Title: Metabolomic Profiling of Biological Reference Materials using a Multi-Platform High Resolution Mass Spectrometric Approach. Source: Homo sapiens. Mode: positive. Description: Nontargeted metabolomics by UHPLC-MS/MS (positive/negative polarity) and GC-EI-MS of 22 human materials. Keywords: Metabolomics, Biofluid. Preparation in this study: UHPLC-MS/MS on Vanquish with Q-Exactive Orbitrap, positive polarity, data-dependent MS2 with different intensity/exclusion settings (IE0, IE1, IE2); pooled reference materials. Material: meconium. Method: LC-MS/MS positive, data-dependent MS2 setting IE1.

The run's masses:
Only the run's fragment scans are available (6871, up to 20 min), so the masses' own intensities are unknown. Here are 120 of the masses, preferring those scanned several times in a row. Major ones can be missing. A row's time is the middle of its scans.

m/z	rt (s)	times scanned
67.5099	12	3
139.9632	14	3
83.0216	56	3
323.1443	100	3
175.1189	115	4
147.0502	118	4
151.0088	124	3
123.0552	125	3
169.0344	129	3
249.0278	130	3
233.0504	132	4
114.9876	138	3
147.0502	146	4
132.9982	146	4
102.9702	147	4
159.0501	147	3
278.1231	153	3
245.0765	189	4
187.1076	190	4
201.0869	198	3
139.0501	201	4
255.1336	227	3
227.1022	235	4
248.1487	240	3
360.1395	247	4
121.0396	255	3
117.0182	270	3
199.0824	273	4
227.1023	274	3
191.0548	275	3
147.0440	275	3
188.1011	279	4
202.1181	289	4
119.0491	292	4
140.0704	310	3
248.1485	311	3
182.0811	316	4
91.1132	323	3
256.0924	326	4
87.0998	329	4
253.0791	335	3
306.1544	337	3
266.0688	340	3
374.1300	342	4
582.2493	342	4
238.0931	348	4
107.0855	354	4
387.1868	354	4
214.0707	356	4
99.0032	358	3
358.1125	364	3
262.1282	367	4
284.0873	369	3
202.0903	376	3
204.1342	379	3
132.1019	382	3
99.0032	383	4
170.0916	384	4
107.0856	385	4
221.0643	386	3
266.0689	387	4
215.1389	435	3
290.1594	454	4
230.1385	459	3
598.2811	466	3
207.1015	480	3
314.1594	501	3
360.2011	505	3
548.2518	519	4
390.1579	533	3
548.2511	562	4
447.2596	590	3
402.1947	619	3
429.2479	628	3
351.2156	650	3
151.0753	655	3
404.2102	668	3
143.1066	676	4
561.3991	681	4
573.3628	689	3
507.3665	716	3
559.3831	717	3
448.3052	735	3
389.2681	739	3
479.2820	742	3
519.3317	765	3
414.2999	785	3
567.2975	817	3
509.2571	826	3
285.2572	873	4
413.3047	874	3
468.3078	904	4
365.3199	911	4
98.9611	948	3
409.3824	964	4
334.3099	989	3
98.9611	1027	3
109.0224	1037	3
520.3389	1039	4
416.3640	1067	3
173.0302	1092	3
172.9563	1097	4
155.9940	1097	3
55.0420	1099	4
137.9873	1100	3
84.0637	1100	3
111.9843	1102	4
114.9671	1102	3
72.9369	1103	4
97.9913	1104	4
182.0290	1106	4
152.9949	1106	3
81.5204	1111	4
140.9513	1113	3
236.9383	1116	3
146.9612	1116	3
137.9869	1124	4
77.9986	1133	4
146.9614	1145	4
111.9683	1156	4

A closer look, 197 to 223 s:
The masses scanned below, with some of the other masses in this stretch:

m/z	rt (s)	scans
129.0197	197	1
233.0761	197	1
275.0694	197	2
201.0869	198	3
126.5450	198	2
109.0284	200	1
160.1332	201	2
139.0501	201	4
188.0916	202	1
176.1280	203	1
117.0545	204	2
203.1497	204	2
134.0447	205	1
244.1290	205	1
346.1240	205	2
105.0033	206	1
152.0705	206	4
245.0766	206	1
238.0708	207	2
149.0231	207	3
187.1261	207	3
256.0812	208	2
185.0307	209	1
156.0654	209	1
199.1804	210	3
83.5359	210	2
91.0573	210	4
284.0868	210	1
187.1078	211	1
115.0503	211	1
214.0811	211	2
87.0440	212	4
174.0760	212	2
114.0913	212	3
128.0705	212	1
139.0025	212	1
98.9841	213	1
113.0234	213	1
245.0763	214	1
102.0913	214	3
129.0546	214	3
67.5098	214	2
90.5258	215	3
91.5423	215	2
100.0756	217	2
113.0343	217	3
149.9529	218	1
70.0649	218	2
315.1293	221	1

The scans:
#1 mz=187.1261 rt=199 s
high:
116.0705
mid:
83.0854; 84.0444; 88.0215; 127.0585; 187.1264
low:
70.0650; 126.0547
Best ion formula, uncertain: C9H19N2S+. A better scan would help confirm this. Some main peaks are unassigned, so the spectrum may be mixed.

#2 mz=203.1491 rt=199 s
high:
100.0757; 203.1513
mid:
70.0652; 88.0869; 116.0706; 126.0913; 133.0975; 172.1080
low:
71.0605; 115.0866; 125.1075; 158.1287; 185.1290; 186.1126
Likely formula C8H18N4O2 ([M+H]+, ion C8H19N4O2+).
Chance of each structure for C8H18N4O2 [M+H]+: Symmetric dimethylarginine, CN=C(NC)NCCCC(N)C(=O)O (0.40); none of these (0.60)
Peak assignments: 70.0652 C4H8N+; 71.0605 C3H7N2+; 88.0869 C3H10N3+; 100.0757 C5H10NO+; 115.0866 C5H11N2O+; 116.0706 C5H10NO2+; 125.1075 C7H13N2+; 126.0913 C7H12NO+; 133.0975 C5H13N2O2+; 158.1287 C7H16N3O+; 172.1080 C7H14N3O2+; 203.1513 C8H19N4O2+ precursor

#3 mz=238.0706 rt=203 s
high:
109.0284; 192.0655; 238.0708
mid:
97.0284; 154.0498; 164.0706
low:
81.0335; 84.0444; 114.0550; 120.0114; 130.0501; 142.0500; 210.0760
The ion is C11H12NO5+.
Chance of each structure for C11H11NO5 [M+H]+: O=C(CN1C(=O)CCC1C(=O)O)c1ccco1 (0.12); O=Cc1ccc(CN2C(=O)CCC2C(=O)O)o1 (in silico) (0.09); none of these (0.79)
Peak assignments: 81.0335 C5H5O+; 84.0444 C4H6NO+; 97.0284 C5H5O2+; 109.0284 C6H5O2+; 114.0550 C5H8NO2+; 130.0501 C5H8NO3+; 142.0500 C6H8NO3+; 154.0498 C7H8NO3+; 164.0706 C9H10NO2+; 192.0655 C10H10NO3+; 210.0760 C10H12NO4+; 238.0708 C11H12NO5+ precursor

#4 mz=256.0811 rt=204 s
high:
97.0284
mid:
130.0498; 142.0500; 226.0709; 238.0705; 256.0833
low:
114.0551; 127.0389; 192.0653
The ion is C11H14NO6+.
Peak assignments: 97.0284 C5H5O2+; 114.0551 C5H8NO2+; 127.0389 C6H7O3+; 130.0498 C5H8NO3+; 142.0500 C6H8NO3+; 192.0653 C10H10NO3+; 226.0709 C10H12NO5+; 238.0705 C11H12NO5+; 256.0833 C11H14NO6+ precursor

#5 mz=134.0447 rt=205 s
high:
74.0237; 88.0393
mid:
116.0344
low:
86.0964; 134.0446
The ion is C4H8NO4+.
Peak assignments: 74.0237 C2H4NO2+; 88.0393 C3H6NO2+; 116.0344 C4H6NO3+; 134.0446 C4H8NO4+ precursor

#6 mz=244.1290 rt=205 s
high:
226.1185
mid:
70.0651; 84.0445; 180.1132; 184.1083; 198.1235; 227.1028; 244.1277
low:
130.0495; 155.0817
The ion is C10H18N3O4+.
Peak assignments: 70.0651 C4H8N+; 84.0445 C4H6NO+; 130.0495 C5H8NO3+; 155.0817 C7H11N2O2+; 180.1132 C9H14N3O+; 184.1083 C8H14N3O2+; 198.1235 C9H16N3O2+; 226.1185 C10H16N3O3+; 227.1028 C10H15N2O4+; 244.1277 C10H18N3O4+ precursor

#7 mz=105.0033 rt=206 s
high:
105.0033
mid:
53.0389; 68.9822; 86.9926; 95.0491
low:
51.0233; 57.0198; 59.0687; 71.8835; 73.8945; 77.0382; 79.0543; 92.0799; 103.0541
Neutral losses: H2O to 86.9926, 2 H2O to 68.9822. Formula: undetermined. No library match.

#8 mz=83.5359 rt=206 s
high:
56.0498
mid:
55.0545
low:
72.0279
Formula: undetermined. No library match.

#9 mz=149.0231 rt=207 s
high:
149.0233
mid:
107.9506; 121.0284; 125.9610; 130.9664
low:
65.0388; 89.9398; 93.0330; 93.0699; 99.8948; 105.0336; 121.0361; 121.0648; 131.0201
Likely inorganic or metal-containing ion.

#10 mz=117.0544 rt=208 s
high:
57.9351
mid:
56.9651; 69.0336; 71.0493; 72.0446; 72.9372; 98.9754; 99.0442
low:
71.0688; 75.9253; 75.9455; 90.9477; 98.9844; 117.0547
Likely formula C5H8O3 ([M+H]+, ion C5H9O3+).

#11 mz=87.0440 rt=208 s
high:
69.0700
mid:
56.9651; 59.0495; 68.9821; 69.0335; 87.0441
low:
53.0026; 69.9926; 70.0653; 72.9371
The ion is C4H7O2+. A better scan would help confirm this.

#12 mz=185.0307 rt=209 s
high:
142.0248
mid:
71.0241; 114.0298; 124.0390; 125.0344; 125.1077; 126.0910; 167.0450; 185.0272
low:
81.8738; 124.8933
Likely formula C5H4N4O4 ([M+H]+, ion C5H5N4O4+).
Chance of each structure for C5H4N4O4 [M+H]+: 5-Hydroxyisourate, O=C1N=C(O)C2(O)NC(O)=NC2=N1 (0.32); 1,3,6,8-Tetraazaspiro[4.4]nonane-2,4,7,9-tetrone, O=C1NC(=O)C2(N1)NC(=O)NC2=O (0.20); 7-hydroxy-3,9-dihydropurine-2,6,8-trione, O=c1[nH]c(=O)c2c([nH]1)[nH]c(=O)n2O (0.15); 9-hydroxy-3,7-dihydropurine-2,6,8-trione, O=c1[nH]c(=O)c2[nH]c(=O)n(O)c2[nH]1 (0.10); 4-hydroxy-3,9-dihydropurine-2,6,8-trione, O=C1N=C2C(=O)NC(=O)NC2(O)N1 (0.06); none of these (0.17)
Peak assignments: 71.0241 C2H3N2O+; 114.0298 C3H4N3O2+; 142.0248 C4H4N3O3+

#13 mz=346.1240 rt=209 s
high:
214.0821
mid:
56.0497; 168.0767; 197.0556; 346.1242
Tentatively 3-(3-amino-3-carboxypropyl)uridine, NC(CCn1c(=O)ccn(C2OC(CO)C(O)C2O)c1=O)C(=O)O (C13H19N3O8, [M+H]+).
Chance of each structure for C13H19N3O8 [M+H]+: 3-(3-amino-3-carboxypropyl)uridine, NC(CCn1c(=O)ccn(C2OC(CO)C(O)C2O)c1=O)C(=O)O (0.66); none of these (0.34)
Peak assignments: 56.0497 C3H6N+; 168.0767 C7H10N3O2+; 197.0556 C8H9N2O4+; 214.0821 C8H12N3O4+; 346.1242 C13H20N3O8+ precursor

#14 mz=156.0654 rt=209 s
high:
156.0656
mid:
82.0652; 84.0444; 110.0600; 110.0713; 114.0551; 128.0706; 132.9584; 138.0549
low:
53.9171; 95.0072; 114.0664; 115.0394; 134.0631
The ion is C7H10NO3+.
Peak assignments: 82.0652 C5H8N+; 84.0444 C4H6NO+; 110.0600 C6H8NO+; 114.0551 C5H8NO2+; 115.0394 C5H7O3+; 128.0706 C6H10NO2+; 138.0549 C7H8NO2+; 156.0656 C7H10NO3+ precursor

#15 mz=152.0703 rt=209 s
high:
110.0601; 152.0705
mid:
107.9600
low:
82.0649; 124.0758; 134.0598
Likely Acetaminophen, CC(=O)Nc1ccc(O)cc1 (C8H9NO2, [M+H]+).
Chance of each structure for C8H9NO2 [M+H]+: Acetaminophen, CC(=O)Nc1ccc(O)cc1 (0.71); none of these (0.29)
Peak assignments: 82.0649 C5H8N+; 110.0601 C6H8NO+; 124.0758 C7H10NO+; 134.0598 C8H8NO+; 152.0705 C8H10NO2+ precursor

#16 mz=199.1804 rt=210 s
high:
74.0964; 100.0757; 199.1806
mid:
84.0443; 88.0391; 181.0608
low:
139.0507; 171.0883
Likely formula C11H22N2O ([M+H]+, ion C11H23N2O+).
Chance of each structure for C11H22N2O [M+H]+: 3-cyclohexyl-1,1-diethylurea, CCN(CC)C(=O)NC1CCCCC1 (0.20); none of these (0.80)
Peak assignments: 74.0964 C4H12N+; 84.0443 C4H6NO+; 100.0757 C5H10NO+; 199.1806 C11H23N2O+ precursor

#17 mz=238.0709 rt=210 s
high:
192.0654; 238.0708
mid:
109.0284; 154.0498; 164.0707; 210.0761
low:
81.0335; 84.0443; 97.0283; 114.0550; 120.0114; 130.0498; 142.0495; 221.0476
The ion is C11H12NO5+.
Chance of each structure for C11H11NO5 [M+H]+: O=C(CN1C(=O)CCC1C(=O)O)c1ccco1 (0.12); O=Cc1ccc(CN2C(=O)CCC2C(=O)O)o1 (in silico) (0.09); none of these (0.79)
Peak assignments: 81.0335 C5H5O+; 84.0443 C4H6NO+; 97.0283 C5H5O2+; 109.0284 C6H5O2+; 114.0550 C5H8NO2+; 130.0498 C5H8NO3+; 142.0495 C6H8NO3+; 154.0498 C7H8NO3+; 164.0707 C9H10NO2+; 192.0654 C10H10NO3+; 210.0761 C10H12NO4+; 238.0708 C11H12NO5+ precursor

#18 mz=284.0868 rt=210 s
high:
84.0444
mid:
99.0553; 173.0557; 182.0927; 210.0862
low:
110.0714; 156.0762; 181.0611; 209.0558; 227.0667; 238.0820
The ion is C11H14N3O6+. Class: Carboxylic acids and derivatives.
Peak assignments: 84.0444 C4H6NO+; 99.0553 C4H7N2O+; 110.0714 C5H8N3+; 156.0762 C6H10N3O2+; 173.0557 C6H9N2O4+; 181.0611 C8H9N2O3+; 182.0927 C8H12N3O2+; 209.0558 C9H9N2O4+; 227.0667 C9H11N2O5+; 238.0820 C10H12N3O4+

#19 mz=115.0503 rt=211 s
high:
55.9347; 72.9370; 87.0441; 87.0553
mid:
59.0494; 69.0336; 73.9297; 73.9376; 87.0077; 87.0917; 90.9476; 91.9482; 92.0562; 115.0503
Likely formula C4H6N2O2 ([M+H]+, ion C4H7N2O2+). Some main peaks are unassigned, so the spectrum may be mixed.

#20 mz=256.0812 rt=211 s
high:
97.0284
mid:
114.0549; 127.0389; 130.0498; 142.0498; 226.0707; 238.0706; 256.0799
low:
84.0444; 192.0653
The ion is C11H14NO6+.
Peak assignments: 84.0444 C4H6NO+; 97.0284 C5H5O2+; 114.0549 C5H8NO2+; 127.0389 C6H7O3+; 130.0498 C5H8NO3+; 142.0498 C6H8NO3+; 192.0653 C10H10NO3+; 226.0707 C10H12NO5+; 238.0706 C11H12NO5+; 256.0799 C11H14NO6+ precursor

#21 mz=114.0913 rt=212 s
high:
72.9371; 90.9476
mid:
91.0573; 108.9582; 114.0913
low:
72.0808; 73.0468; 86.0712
The ion is C6H12NO+. Another ion of the same compound would help confirm this. Some main peaks are unassigned, so the spectrum may be mixed.

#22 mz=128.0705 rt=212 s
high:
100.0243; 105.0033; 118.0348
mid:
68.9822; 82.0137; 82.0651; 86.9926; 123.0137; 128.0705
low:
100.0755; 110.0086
Best ion formula, uncertain: C6H10NO2+. Some main peaks are unassigned, so the spectrum may be mixed.

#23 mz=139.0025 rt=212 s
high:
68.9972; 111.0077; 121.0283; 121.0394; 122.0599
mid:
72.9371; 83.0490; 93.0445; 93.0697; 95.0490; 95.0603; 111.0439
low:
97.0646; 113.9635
The ion is C6H3O4+. A better scan would help confirm this.

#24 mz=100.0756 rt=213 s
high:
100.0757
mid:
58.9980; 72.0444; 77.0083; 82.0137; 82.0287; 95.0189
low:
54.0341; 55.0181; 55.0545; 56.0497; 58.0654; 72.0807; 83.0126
The ion is C5H10NO+.

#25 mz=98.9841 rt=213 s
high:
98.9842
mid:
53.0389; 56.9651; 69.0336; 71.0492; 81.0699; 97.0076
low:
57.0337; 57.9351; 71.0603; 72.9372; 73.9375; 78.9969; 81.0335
Formula: undetermined. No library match.

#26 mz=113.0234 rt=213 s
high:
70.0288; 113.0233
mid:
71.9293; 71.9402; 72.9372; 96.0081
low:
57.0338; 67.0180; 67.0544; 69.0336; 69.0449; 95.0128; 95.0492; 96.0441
Likely formula C5H4O3 ([M+H]+, ion C5H5O3+).

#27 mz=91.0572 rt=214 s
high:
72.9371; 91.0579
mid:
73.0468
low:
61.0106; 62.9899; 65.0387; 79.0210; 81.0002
Neutral losses: H2O to 73.0468. Formula: undetermined. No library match.

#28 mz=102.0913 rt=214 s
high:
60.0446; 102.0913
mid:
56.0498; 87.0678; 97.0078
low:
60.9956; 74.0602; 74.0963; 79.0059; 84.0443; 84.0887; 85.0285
The ion is C5H12NO+.
Peak assignments: 56.0498 C3H6N+; 60.0446 C2H6NO+; 74.0602 C3H8NO+; 74.0963 C4H12N+; 102.0913 C5H12NO+ precursor

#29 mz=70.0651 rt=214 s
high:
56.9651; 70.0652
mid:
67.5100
The ion is C4H8N+. May be an in-source fragment.

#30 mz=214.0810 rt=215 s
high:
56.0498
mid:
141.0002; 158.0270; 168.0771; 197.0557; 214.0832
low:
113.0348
Likely formula C8H11N3O4 ([M+H]+, ion C8H12N3O4+).
Peak assignments: 56.0498 C3H6N+; 113.0348 C4H5N2O2+; 168.0771 C7H10N3O2+; 197.0557 C8H9N2O4+; 214.0832 C8H12N3O4+ precursor

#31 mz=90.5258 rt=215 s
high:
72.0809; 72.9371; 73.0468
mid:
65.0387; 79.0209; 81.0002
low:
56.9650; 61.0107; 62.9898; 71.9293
Formula: undetermined. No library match.

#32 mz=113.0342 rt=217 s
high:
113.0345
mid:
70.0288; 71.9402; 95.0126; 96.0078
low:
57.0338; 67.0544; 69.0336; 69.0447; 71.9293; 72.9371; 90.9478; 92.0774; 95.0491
Likely formula C4H4N2O2 ([M+H]+, ion C4H5N2O2+).

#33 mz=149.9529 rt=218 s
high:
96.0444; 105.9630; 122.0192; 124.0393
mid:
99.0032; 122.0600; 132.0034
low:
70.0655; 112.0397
Neutral losses: CO2 to 105.9630. Formula: undetermined. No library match.

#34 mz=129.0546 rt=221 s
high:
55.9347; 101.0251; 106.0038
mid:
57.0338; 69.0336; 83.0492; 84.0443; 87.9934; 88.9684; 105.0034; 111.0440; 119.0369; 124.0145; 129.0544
Best ion formula, uncertain: C6H9O3+. A better scan would help confirm this. Some main peaks are unassigned, so the spectrum may be mixed.

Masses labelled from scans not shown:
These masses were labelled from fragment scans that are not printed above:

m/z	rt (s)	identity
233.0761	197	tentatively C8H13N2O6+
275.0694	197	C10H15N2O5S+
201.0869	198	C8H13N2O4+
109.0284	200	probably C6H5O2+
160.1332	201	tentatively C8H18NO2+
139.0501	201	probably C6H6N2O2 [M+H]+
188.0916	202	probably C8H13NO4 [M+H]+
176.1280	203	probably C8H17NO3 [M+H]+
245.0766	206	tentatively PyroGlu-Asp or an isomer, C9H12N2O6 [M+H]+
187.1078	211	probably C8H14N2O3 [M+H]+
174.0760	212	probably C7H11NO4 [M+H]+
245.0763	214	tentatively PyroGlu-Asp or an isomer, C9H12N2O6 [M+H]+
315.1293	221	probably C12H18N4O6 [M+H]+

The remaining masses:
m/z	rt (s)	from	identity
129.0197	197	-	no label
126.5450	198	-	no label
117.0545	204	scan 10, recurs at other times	probably C5H8O3 [M+H]+ (perhaps background, or a peak's tail)
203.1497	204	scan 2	probably C8H18N4O2 [M+H]+
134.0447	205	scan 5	C4H8NO4+
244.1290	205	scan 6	C10H18N3O4+
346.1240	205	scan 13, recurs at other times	tentatively 3-(3-amino-3-carboxypropyl)uridine, C13H19N3O8 [M+H]+ (perhaps background, or a peak's tail)
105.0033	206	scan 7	no label
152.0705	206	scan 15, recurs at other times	likely Acetaminophen, C8H9NO2 [M+H]+ (perhaps background, or a peak's tail)
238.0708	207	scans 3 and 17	C11H12NO5+
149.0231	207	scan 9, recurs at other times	probably an inorganic or metal-containing ion (perhaps background, or a peak's tail)
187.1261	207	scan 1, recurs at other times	tentatively C9H19N2S+ (the spectrum may be mixed) (perhaps background, or a peak's tail)
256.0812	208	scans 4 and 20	C11H14NO6+
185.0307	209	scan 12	probably C5H4N4O4 [M+H]+
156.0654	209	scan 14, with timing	probably [M+H-H2O]+ of the molecule that gives 174.0760 (C7H11NO4)
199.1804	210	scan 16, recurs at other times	probably C11H22N2O [M+H]+ (perhaps background, or a peak's tail)
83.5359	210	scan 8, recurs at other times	no label (perhaps background, or a peak's tail)
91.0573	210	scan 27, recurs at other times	no label (perhaps background, or a peak's tail)
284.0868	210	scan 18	C11H14N3O6+
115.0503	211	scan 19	probably C4H6N2O2 [M+H]+ (the spectrum may be mixed)
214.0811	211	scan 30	probably C8H11N3O4 [M+H]+
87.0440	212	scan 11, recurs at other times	probably C4H7O2+ (perhaps background, or a peak's tail)
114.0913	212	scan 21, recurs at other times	probably C6H12NO+ (the spectrum may be mixed) (perhaps background, or a peak's tail)
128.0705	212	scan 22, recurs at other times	tentatively C6H10NO2+ (the spectrum may be mixed) (perhaps background, or a peak's tail)
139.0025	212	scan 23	probably C6H3O4+
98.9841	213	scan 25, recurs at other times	no label (perhaps background, or a peak's tail)
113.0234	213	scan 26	probably C5H4O3 [M+H]+
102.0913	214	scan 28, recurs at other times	C5H12NO+ (perhaps background, or a peak's tail)
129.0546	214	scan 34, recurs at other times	tentatively C6H9O3+ (the spectrum may be mixed) (perhaps background, or a peak's tail)
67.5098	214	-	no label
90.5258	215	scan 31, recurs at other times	no label (perhaps background, or a peak's tail)
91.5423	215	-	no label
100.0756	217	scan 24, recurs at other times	probably C5H10NO+ (perhaps background, or a peak's tail)
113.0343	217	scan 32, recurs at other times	probably C4H4N2O2 [M+H]+ (perhaps background, or a peak's tail)
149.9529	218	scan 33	no label
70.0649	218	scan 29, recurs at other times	probably C4H8N+ (perhaps background, or a peak's tail)

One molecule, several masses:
- At 212 s, 2 masses probably come from one molecule, C7H11NO4: 174.0760 [M+H]+ and 156.0654 [M+H-H2O]+.